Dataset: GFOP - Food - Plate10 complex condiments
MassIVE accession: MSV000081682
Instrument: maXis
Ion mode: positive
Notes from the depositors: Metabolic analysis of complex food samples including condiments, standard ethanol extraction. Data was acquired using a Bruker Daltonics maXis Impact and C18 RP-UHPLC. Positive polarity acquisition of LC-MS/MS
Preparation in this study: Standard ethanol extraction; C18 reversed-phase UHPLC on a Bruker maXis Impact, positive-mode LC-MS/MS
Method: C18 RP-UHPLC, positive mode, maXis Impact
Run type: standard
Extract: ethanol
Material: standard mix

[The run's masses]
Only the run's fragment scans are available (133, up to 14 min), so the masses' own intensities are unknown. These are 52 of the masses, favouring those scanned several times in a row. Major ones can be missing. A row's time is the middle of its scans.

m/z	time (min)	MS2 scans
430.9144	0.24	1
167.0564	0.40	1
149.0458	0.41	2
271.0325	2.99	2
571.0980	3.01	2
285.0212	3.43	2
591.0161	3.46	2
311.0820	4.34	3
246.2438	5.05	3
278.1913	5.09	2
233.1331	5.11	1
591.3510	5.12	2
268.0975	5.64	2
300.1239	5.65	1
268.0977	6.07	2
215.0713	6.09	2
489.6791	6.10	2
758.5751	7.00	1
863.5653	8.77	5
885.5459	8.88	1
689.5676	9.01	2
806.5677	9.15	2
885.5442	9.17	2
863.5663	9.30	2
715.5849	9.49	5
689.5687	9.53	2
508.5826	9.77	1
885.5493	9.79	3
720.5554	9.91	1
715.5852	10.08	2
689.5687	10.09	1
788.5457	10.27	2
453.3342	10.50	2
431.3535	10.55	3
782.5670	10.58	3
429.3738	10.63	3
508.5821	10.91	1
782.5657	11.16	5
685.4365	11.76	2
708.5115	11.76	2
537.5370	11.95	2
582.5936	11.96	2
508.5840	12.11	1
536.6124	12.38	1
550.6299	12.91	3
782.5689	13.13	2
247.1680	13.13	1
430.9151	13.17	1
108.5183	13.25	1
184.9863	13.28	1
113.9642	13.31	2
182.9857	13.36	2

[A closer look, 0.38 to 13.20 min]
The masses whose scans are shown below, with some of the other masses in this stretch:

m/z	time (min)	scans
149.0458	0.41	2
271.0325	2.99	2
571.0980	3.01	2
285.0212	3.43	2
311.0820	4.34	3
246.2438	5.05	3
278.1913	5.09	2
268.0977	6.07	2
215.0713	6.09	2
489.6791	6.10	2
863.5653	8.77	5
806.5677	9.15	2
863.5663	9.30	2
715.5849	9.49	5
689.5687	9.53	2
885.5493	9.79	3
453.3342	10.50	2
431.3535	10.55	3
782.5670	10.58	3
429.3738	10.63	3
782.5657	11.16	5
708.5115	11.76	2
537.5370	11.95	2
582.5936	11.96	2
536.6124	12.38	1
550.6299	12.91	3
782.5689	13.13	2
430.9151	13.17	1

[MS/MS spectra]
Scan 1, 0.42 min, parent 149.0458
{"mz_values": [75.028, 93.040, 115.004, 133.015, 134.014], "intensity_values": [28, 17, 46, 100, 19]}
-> Ion formula C6H5N4O+; adduct and structure open. This ion alone may not settle the call. Much of the strong signal is not assigned to this ion.

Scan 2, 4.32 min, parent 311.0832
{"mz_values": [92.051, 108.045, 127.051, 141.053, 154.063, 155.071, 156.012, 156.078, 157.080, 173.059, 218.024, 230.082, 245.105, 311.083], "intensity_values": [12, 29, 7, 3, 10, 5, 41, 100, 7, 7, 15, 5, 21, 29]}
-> [M+H]+ of C12H14N4O4S, probably Sulfadimethoxine, COc1cc(NS(=O)(=O)c2ccc(N)cc2)nc(OC)n1. Class: Benzene and substituted derivatives.
Peaks: 311.083 = C12H15N4O4S+ precursor | 218.024 = C6H8N3O4S+ loss of C6H7N | 155.071 = C8H11O3+
Chance of each structure for C12H14N4O4S [M+H]+: 0.79 Sulfadimethoxine, COc1cc(NS(=O)(=O)c2ccc(N)cc2)nc(OC)n1 | 0.09 sulphamoprine, COc1cc(OC)nc(NS(=O)(=O)c2ccc(N)cc2)n1 | 0.05 Sulfadoxine, COc1ncnc(NS(=O)(=O)c2ccc(N)cc2)c1OC | 0.07 other

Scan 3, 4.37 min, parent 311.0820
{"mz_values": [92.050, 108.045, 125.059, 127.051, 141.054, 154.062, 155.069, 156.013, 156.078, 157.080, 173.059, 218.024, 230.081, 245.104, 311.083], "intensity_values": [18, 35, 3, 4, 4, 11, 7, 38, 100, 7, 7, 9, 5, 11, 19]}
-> [M+H]+ of C12H14N4O4S, probably Sulfadimethoxine, COc1cc(NS(=O)(=O)c2ccc(N)cc2)nc(OC)n1. Class: Benzene and substituted derivatives.
Peaks: 311.083 = C12H15N4O4S+ precursor | 245.104 = C12H13N4O2+ loss of H2O2S | 218.024 = C6H8N3O4S+ loss of C6H7N | 155.069 = C8H11O3+ | 154.062 = C6H8N3O2+ | 141.054 = C7H9O3+ | 108.045 = C6H6NO+ | 92.050 = C6H6N+
Chance of each structure for C12H14N4O4S [M+H]+: 0.79 Sulfadimethoxine, COc1cc(NS(=O)(=O)c2ccc(N)cc2)nc(OC)n1 | 0.09 sulphamoprine, COc1cc(OC)nc(NS(=O)(=O)c2ccc(N)cc2)n1 | 0.05 Sulfadoxine, COc1ncnc(NS(=O)(=O)c2ccc(N)cc2)c1OC | 0.07 other

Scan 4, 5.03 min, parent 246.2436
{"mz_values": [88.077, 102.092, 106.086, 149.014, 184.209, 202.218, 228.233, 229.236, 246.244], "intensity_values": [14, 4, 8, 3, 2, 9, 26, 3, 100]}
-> Best ion formula, uncertain: C14H32NO2+. This scan alone may not settle the call.
Peaks: 246.244 = C14H32NO2+ precursor | 228.233 = C14H30NO+ loss of H2O | 106.086 = C4H12NO2+ | 102.092 = C5H12NO+
Chance of each structure for C14H28O2 [M+NH4]+: 0.27 Myristic acid, CCCCCCCCCCCCCC(=O)O | 0.73 other

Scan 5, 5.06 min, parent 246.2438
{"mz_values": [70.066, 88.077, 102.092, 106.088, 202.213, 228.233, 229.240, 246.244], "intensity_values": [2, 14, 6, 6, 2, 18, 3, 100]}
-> Ion formula C14H32NO2+; adduct and structure open.

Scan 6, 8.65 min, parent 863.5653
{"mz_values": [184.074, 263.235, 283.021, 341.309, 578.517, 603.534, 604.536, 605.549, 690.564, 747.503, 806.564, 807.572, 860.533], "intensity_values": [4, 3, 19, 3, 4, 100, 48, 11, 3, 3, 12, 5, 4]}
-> Ion C45H84O13P+, likely [M+H]+ of C45H83O13P; structure open.
Peaks: 807.572 = C43H84O11P+ loss of C2O2 | 605.549 = C39H73O4+ | 603.534 = C39H71O4+ | 283.021 = C8H12O9P+

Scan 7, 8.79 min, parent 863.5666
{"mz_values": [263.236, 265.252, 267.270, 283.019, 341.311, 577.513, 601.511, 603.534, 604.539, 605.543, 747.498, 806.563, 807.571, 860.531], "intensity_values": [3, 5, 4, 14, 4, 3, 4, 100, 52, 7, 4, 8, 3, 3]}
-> Ion C45H84O13P+, likely [M+H]+ of C45H83O13P; structure open.
Peaks: 604.539 = C39H72O4+• | 603.534 = C39H71O4+ | 265.252 = C18H33O+

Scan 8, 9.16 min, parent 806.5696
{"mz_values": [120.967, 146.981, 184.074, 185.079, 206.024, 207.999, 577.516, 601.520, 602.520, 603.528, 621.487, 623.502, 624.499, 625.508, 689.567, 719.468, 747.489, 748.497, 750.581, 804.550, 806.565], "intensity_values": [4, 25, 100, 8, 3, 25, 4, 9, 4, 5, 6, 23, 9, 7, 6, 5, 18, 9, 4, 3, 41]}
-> Ion formula C46H81NO8P+; adduct and structure open.

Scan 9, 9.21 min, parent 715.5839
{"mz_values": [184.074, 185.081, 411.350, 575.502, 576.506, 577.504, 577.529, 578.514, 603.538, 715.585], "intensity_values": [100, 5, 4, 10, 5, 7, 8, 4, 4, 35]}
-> Tentative formulas, best first: C40H79N2O8+, score 0.32. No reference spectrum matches.

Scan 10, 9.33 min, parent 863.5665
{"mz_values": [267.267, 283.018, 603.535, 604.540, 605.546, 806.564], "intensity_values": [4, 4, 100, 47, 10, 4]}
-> Ion C45H84O13P+, likely [M+H]+ of C45H83O13P; structure open.
Peaks: 605.546 = C39H73O4+ | 603.535 = C39H71O4+

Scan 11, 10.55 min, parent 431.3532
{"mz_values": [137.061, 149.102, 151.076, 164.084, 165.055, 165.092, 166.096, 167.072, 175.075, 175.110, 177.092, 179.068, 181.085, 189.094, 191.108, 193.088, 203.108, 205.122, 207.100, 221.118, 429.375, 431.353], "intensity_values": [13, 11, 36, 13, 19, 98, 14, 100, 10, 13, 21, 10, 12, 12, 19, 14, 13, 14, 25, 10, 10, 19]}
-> Small ions: 165.092 C10H13O2+, 151.076 C9H11O2+. No formula scored well. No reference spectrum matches.

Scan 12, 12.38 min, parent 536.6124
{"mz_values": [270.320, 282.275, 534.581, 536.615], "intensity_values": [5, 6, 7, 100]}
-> Best ion formula, uncertain: C37H78N+.

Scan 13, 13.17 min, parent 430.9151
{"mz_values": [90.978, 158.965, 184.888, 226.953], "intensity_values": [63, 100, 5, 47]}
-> Reads as salt cluster ion.

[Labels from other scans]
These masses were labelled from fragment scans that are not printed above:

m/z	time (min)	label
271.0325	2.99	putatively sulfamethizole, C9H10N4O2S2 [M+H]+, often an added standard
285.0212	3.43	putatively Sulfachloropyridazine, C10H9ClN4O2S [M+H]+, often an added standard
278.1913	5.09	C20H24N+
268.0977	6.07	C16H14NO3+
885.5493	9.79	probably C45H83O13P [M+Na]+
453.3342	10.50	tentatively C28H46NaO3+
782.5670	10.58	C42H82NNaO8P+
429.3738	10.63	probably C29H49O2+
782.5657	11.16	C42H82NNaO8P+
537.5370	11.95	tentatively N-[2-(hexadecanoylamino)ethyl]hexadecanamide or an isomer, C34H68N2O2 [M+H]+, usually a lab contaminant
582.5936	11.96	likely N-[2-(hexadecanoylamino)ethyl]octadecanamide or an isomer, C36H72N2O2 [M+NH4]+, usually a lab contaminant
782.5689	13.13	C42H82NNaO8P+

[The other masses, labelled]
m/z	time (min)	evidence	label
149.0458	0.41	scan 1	probably C6H5N4O+ (the spectrum may be mixed)
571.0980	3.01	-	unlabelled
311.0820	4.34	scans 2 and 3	likely Sulfadimethoxine, C12H14N4O4S [M+H]+, often an added standard
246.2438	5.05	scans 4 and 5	tentatively C14H32NO2+
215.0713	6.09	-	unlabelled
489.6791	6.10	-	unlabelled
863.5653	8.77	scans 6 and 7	probably C45H83O13P [M+H]+
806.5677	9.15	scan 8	probably C46H81NO8P+
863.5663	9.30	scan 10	probably C45H83O13P [M+H]+
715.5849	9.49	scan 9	unlabelled
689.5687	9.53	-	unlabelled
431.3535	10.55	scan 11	unlabelled
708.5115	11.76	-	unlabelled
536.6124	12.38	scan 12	tentatively C37H78N+
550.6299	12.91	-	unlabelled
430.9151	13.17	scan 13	probably a salt cluster ion